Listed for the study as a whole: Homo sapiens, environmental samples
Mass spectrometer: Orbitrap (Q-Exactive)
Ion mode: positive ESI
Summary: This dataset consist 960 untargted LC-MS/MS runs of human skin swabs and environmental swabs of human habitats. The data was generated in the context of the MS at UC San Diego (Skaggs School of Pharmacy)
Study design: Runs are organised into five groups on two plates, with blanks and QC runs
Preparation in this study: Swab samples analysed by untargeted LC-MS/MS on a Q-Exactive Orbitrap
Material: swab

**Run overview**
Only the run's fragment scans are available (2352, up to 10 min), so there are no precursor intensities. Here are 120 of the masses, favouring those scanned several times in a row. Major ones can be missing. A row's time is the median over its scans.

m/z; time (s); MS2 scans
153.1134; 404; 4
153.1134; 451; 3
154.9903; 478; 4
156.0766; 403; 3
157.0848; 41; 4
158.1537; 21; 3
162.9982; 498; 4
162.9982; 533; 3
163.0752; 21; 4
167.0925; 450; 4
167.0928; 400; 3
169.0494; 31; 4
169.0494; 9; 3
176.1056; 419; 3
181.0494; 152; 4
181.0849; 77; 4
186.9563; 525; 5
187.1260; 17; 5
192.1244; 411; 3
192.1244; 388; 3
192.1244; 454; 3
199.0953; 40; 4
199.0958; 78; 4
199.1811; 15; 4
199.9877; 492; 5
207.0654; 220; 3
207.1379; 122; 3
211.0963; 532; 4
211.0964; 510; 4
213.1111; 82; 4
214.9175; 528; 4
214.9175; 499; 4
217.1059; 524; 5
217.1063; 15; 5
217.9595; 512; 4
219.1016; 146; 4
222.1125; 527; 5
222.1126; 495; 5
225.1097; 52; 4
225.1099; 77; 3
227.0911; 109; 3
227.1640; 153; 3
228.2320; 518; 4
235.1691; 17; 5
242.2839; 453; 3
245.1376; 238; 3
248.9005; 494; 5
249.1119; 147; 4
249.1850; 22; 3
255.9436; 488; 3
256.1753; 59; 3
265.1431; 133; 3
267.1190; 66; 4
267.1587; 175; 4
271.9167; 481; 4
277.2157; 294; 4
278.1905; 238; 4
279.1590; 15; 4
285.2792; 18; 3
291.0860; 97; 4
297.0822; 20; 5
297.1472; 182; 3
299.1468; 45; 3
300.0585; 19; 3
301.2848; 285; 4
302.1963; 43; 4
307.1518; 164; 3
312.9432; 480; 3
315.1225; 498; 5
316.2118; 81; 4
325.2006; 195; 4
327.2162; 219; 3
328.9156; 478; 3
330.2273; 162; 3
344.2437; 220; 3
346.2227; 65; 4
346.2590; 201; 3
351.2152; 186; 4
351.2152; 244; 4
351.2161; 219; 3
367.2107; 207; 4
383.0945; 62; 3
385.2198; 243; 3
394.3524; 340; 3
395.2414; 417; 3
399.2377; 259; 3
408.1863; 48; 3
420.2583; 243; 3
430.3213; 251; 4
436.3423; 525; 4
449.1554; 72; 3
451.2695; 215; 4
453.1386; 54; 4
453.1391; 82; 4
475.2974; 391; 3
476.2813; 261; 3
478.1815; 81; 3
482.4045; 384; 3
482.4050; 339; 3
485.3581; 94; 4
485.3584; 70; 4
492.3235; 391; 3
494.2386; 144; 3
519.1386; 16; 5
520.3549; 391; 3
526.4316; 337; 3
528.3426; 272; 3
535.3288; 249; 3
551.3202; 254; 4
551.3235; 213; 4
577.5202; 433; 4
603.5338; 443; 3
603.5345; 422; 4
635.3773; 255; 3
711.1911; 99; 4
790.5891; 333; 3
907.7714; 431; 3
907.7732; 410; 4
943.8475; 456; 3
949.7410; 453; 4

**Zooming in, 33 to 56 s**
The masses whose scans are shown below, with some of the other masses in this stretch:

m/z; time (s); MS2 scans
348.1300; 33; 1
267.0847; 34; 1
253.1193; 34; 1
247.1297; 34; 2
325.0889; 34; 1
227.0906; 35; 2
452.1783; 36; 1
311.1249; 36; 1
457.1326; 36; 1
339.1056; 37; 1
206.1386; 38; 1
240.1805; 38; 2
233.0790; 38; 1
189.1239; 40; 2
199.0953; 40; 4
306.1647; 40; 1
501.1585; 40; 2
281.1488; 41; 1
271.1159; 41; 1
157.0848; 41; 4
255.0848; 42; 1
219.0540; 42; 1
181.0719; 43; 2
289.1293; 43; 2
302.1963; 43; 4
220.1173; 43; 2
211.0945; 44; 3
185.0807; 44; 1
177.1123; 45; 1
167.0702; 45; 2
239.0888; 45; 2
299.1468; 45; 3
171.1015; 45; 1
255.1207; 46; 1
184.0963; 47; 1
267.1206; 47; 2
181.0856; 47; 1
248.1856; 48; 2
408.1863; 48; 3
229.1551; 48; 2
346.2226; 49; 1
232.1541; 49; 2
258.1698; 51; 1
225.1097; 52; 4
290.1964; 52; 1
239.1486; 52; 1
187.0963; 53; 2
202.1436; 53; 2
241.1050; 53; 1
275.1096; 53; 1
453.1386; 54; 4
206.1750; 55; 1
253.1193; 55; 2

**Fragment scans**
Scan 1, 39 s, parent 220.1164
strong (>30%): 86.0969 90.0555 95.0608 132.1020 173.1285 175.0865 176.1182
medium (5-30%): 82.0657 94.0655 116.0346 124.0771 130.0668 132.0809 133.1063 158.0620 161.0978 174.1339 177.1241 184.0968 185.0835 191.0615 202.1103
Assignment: Ion formula probably C9H18NO5+. Some main peaks are unassigned, so the spectrum may be mixed.

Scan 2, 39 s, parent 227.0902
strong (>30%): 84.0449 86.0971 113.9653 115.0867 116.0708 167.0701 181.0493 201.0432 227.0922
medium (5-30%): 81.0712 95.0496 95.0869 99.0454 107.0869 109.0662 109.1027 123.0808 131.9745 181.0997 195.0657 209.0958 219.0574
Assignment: Mass differences fit C2H6O to 181.0493, C2H4O2 to 167.0701. Small ions: 116.0708 C5H10NO2+, 115.0867 C5H11N2O+, 95.0496 C6H7O+, 84.0449 C4H6NO+. No confident formula. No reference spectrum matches.

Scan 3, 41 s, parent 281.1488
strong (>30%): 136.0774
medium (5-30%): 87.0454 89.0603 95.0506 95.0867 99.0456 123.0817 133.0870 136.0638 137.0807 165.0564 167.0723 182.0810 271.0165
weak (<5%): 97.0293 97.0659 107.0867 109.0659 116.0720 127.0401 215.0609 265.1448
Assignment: Ion C14H21N2O4+, likely [M+H]+ of C14H20N2O4; structure open. Some main peaks are unassigned, so the spectrum may be mixed.

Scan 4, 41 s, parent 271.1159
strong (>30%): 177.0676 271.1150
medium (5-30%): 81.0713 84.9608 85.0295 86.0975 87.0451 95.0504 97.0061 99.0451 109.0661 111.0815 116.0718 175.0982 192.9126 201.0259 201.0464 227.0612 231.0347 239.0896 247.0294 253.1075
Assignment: Mass differences fit CH4O to 239.0896. No confident formula. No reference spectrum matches.

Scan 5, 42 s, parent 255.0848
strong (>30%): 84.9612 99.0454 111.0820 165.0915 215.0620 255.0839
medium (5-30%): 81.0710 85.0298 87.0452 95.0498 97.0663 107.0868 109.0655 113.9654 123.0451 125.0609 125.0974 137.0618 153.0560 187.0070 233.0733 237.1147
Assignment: Ion formula probably C10H16NaO6+. Another ion of the same compound would help confirm this.

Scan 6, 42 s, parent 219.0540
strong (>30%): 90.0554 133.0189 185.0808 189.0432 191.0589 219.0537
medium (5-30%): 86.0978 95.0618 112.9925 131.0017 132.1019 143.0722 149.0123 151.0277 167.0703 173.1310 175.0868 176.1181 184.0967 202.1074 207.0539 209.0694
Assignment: Probably not a sample metabolite as such: iron adduct ion, FeC5H15N4O2+. A better scan would help confirm this.

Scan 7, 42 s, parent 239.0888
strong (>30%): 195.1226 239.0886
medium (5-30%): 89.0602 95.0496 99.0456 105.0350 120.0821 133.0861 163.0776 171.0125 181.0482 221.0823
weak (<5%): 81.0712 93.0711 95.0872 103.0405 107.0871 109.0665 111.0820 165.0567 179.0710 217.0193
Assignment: Small ions: 133.0861 C6H13O3+, 95.0496 C6H7O+, 89.0602 C4H9O2+. No confident formula. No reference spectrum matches.

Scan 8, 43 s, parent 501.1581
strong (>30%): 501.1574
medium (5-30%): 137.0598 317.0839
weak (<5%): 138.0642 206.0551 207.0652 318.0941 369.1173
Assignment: [M+Na]+ of C20H30O13; a weak lead is COc1cc(OC)c(OC2OC(COC3OCC(O)(CO)C3O)C(O)C(O)C2O)c(OC)c1 or something close to it.
Fragment ions: 137.0598 = C8H9O2+; 206.0551 = C9H11NaO4+•; 207.0652 = C11H11O4+; 317.0839 = C11H18NaO9+; 318.0941 = C13H18O9+•; 369.1173 = C15H22NaO9+; 501.1574 = C20H30NaO13+ (precursor)

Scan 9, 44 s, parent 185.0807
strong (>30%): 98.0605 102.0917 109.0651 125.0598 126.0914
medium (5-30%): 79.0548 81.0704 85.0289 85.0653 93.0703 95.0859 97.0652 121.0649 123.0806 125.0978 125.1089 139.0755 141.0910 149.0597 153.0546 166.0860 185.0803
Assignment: Ion C9H13O4+, likely [M+H]+ of C9H12O4; structure open.
Possible structures for C9H12O4 [M+H]+ (probability): Vanylglycol, COc1cc(C(O)CO)ccc1O, p=15%; not listed, p=85%
Fragment ions: 79.0548 = C6H7+; 81.0704 = C6H9+; 85.0289 = C4H5O2+; 85.0653 = C5H9O+; 93.0703 = C7H9+ loss of C2H4O4; 95.0859 = C7H11+ loss of C2H2O4; 97.0652 = C6H9O+ loss of C3H4O3; 109.0651 = C7H9O+ loss of C2H4O3; 121.0649 = C8H9O+ loss of CH2O2 + H2O; 125.0598 = C7H9O2+ loss of C2H4O2; 139.0755 = C8H11O2+ loss of CH2O2; 141.0910 = C8H13O2+ loss of CO2; 149.0597 = C9H9O2+ loss of 2 H2O; 153.0546 = C8H9O3+ loss of CH4O; 185.0803 = C9H13O4+ (precursor)

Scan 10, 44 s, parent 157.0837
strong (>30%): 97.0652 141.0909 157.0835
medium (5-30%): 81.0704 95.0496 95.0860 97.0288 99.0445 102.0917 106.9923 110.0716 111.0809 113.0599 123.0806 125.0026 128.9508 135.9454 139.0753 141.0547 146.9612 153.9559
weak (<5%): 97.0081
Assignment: Ion formula probably C6H14NaO3+. The call may need more than this one scan.

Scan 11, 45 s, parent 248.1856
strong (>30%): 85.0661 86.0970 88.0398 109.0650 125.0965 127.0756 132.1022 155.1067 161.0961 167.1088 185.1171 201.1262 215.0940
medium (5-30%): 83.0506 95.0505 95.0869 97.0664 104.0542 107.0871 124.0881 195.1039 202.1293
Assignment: Ion formula probably C12H26NO4+.

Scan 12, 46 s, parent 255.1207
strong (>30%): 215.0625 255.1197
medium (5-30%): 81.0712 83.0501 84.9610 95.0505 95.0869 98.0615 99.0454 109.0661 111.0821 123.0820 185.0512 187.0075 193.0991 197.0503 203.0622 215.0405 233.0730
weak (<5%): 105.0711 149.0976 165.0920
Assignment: No confident formula. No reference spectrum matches.

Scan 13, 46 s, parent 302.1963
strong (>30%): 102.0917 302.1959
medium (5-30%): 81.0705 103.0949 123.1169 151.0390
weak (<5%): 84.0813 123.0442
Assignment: [M+H]+ of C15H27NO5; best candidate, uncertain: CC1(C)CC(OC(=O)CCC(=O)O)CC(C)(C)N1CCO.
Possible structures for C15H27NO5 [M+H]+ (probability): CC1(C)CC(OC(=O)CCC(=O)O)CC(C)(C)N1CCO, p=65%; CC1(C)CC(O)CC(C)(C)N1CCOC(=O)CCC(=O)O, p=5%; CCON1C(C)(C)CC(OC(=O)CCC(=O)O)CC1(C)C, p=4%; CC(O)N1C(C)(C)CC(OC(=O)CCC(=O)O)CC1(C)C, p=3%; not listed, p=23%
Fragment ions: 81.0705 = C6H9+; 84.0813 = C5H10N+; 102.0917 = C5H12NO+; 123.0442 = C7H7O2+; 123.1169 = C9H15+; 151.0390 = C8H7O3+; 302.1959 = C15H28NO5+ (precursor)

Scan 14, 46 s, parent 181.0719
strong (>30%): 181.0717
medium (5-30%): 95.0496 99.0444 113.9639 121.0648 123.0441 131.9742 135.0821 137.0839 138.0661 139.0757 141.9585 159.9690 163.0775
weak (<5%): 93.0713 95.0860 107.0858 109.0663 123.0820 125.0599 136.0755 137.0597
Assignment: Ion formula probably C7H9N4O2+.

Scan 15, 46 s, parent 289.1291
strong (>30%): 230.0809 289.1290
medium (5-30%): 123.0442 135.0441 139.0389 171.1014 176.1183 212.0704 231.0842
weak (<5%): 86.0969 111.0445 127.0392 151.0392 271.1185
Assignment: Ion C14H17N4O3+, likely [M+H]+ of C14H16N4O3; structure open.
Fragment ions: 86.0969 = C5H12N+; 111.0445 = C6H7O2+; 123.0442 = C7H7O2+; 127.0392 = C6H7O3+; 135.0441 = C8H7O2+; 139.0389 = C7H7O3+; 151.0392 = C8H7O3+; 176.1183 = C10H14N3+; 212.0704 = C13H10NO2+ loss of CH7N3O; 230.0809 = C13H12NO3+ loss of CH5N3; 271.1185 = C14H15N4O2+ loss of H2O; 289.1290 = C14H17N4O3+ (precursor)

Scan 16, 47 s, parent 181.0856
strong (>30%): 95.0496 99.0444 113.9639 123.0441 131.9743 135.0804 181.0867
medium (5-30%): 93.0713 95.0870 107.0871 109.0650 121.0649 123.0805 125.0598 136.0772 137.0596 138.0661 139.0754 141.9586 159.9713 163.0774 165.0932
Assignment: Ion formula probably C10H13O3+.

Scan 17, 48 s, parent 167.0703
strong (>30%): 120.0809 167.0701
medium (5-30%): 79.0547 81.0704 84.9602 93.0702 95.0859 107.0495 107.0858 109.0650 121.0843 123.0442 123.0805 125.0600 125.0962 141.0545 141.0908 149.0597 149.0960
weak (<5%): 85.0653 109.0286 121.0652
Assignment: Appears at about the same time as scan 9, and together they fit one molecule, C9H12O4, as [M+H]+ there and [M+H-H2O]+ here. Without that clue: Small ions: 141.0545 C7H9O3+, 125.0600 C7H9O2+, 123.0442 C7H7O2+, 121.0652 C8H9O+, 109.0650 C7H9O+, 109.0286 C6H5O2+, 107.0858 C8H11+, 107.0495 C7H7O+, 95.0859 C7H11+, 93.0702 C7H9+, 85.0653 C5H9O+, 81.0704 C6H9+, 79.0547 C6H7+. No confident formula. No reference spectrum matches.

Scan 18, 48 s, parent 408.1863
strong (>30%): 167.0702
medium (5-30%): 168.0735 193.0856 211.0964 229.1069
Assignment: [M+NH4]+ of C17H26O10; a weak lead is COc1cc(CC(O)CO)cc(OC)c1OC1OC(CO)C(O)C(O)C1O or something close to it.
Fragment ions: 167.0702 = C9H11O3+; 193.0856 = C11H13O3+; 211.0964 = C11H15O4+; 229.1069 = C11H17O5+

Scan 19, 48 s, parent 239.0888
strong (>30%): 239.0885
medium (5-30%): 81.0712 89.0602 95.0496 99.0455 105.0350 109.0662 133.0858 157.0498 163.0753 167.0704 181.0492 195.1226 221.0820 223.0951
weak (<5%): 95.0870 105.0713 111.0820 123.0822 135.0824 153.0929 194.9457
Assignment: Ion formula C10H16NaO5+; adduct and structure open. A better scan would help confirm this.

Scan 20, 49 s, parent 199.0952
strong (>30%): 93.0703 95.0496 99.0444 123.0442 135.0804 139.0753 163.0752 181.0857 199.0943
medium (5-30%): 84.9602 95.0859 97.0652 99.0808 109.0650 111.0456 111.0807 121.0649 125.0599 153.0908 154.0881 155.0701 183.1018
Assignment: Mass differences fit H2O to 181.0857, 2 H2O to 163.0752, CH2O2 to 153.0908, C2H4O2 to 139.0753. Small ions: 125.0599 C7H9O2+, 123.0442 C7H7O2+, 121.0649 C8H9O+, 111.0807 C7H11O+, 109.0650 C7H9O+, 99.0808 C6H11O+, 99.0444 C5H7O2+, 97.0652 C6H9O+, 95.0859 C7H11+, 95.0496 C6H7O+, 93.0703 C7H9+. No confident formula. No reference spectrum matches.

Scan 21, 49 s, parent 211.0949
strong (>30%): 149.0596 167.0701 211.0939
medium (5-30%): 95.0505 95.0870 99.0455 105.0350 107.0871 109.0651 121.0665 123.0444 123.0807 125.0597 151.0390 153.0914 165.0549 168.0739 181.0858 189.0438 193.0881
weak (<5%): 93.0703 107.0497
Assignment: Ion formula probably C9H16NaO4+. A better scan would help confirm this.

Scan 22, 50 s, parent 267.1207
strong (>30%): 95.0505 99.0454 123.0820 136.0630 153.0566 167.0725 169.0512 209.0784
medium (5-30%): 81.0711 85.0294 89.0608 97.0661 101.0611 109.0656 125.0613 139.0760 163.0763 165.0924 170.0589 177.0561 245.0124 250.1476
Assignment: Small ions: 139.0760 C8H11O2+, 109.0656 C7H9O+. No confident formula. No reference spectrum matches.

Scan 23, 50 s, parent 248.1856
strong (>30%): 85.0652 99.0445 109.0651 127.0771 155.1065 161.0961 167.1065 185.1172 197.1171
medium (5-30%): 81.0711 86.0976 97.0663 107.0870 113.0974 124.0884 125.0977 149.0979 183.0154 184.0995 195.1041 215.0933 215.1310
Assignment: Ion C12H26NO4+, likely [M+NH4]+ of C12H22O4; structure open.
Fragment ions: 85.0652 = C5H9O+; 99.0445 = C5H7O2+; 109.0651 = C7H9O+; 155.1065 = C9H15O2+; 167.1065 = C10H15O2+; 185.1172 = C10H17O3+

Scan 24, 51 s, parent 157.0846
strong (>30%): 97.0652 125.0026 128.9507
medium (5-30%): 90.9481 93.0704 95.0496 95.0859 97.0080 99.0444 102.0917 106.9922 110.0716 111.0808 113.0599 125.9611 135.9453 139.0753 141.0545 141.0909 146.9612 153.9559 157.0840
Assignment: Mass differences fit H2O to 139.0753. Small ions: 141.0909 C8H13O2+, 141.0545 C7H9O3+, 113.0599 C6H9O2+, 111.0808 C7H11O+, 110.0716 C5H8N3+, 99.0444 C5H7O2+, 97.0652 C6H9O+, 95.0859 C7H11+, 95.0496 C6H7O+, 93.0704 C7H9+. No confident formula. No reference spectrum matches.

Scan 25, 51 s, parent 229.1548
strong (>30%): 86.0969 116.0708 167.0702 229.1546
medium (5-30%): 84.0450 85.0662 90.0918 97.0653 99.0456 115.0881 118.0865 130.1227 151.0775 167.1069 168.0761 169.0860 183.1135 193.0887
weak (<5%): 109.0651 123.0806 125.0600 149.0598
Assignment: Ion C11H21N2O3+, likely [M+H]+ of C11H20N2O3; structure open.
Fragment ions: 84.0450 = C4H6NO+; 86.0969 = C5H12N+; 90.0918 = C4H12NO+; 97.0653 = C6H9O+; 109.0651 = C7H9O+; 116.0708 = C5H10NO2+; 118.0865 = C5H12NO2+; 125.0600 = C7H9O2+; 130.1227 = C7H16NO+ loss of C4H5NO2; 167.1069 = C10H15O2+ loss of CH6N2O; 169.0860 = C9H13O3+ loss of C2H8N2; 183.1135 = C9H15N2O2+ loss of C2H6O; 229.1546 = C11H21N2O3+ (precursor)

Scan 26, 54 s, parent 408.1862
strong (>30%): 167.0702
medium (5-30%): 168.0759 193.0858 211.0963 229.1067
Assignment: [M+NH4]+ of C17H26O10; a weak lead is COc1cc(CC(O)CO)cc(OC)c1OC1OC(CO)C(O)C(O)C1O or something close to it.
Fragment ions: 167.0702 = C9H11O3+; 193.0858 = C11H13O3+; 211.0963 = C11H15O4+; 229.1067 = C11H17O5+

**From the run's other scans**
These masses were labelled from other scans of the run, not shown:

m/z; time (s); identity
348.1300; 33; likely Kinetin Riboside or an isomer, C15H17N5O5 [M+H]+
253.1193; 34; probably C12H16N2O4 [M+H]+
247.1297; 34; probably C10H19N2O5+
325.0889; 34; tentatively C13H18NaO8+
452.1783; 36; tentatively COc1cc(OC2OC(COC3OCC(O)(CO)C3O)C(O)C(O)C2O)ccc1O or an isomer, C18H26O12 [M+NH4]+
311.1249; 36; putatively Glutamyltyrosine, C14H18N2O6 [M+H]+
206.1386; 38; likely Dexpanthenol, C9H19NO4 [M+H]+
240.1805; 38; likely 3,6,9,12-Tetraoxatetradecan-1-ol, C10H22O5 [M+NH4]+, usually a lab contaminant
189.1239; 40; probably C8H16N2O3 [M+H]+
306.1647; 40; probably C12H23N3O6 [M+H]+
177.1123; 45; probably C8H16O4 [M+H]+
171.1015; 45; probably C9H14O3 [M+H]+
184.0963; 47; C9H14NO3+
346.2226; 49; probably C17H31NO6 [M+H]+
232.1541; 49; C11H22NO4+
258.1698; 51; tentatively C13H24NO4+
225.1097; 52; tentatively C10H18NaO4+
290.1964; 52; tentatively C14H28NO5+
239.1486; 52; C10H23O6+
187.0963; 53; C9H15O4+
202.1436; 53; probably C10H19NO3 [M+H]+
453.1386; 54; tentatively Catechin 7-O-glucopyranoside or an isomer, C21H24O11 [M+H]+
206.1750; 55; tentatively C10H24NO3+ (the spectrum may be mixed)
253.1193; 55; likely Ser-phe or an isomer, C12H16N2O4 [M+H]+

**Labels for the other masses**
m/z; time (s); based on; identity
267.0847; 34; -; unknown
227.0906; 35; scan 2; unknown
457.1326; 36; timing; probably [M+Na]+ of the molecule that gives 452.1783 (C18H26O12)
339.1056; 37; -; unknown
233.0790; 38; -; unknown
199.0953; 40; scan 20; unknown
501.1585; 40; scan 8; tentatively COc1cc(OC)c(OC2OC(COC3OCC(O)(CO)C3O)C(O)C(O)C2O)c(OC)c1 or an isomer, C20H30O13 [M+Na]+
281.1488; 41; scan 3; probably C14H20N2O4 [M+H]+ (the spectrum may be mixed)
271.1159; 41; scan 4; unknown
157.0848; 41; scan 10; tentatively C6H14NaO3+
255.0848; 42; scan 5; tentatively C10H16NaO6+
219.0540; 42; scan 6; probably an iron adduct ion
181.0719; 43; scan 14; tentatively C7H9N4O2+
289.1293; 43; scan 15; probably C14H16N4O3 [M+H]+
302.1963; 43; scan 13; tentatively CC1(C)CC(OC(=O)CCC(=O)O)CC(C)(C)N1CCO, C15H27NO5 [M+H]+, usually a lab contaminant
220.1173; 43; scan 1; tentatively C9H18NO5+ (the spectrum may be mixed)
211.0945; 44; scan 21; tentatively C9H16NaO4+
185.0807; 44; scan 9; probably C9H12O4 [M+H]+
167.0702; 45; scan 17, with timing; probably [M+H-H2O]+ of the molecule that gives 185.0807 (C9H12O4)
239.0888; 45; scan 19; probably C10H16NaO5+
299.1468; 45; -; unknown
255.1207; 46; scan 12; unknown
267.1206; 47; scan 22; unknown
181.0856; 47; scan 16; tentatively C10H13O3+
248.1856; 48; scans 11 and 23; probably C12H22O4 [M+NH4]+
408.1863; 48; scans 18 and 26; tentatively COc1cc(CC(O)CO)cc(OC)c1OC1OC(CO)C(O)C(O)C1O or an isomer, C17H26O10 [M+NH4]+
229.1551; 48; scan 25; probably C11H20N2O3 [M+H]+
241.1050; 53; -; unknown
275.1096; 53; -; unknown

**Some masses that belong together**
- At 36 s, 2 masses probably come from one molecule, tentatively COc1cc(OC2OC(COC3OCC(O)(CO)C3O)C(O)C(O)C2O)ccc1O or an isomer (C18H26O12): 452.1783 [M+NH4]+ and 457.1326 [M+Na]+.
- At 44 s, 2 masses probably come from one molecule, C9H12O4: 185.0807 [M+H]+ and 167.0702 [M+H-H2O]+.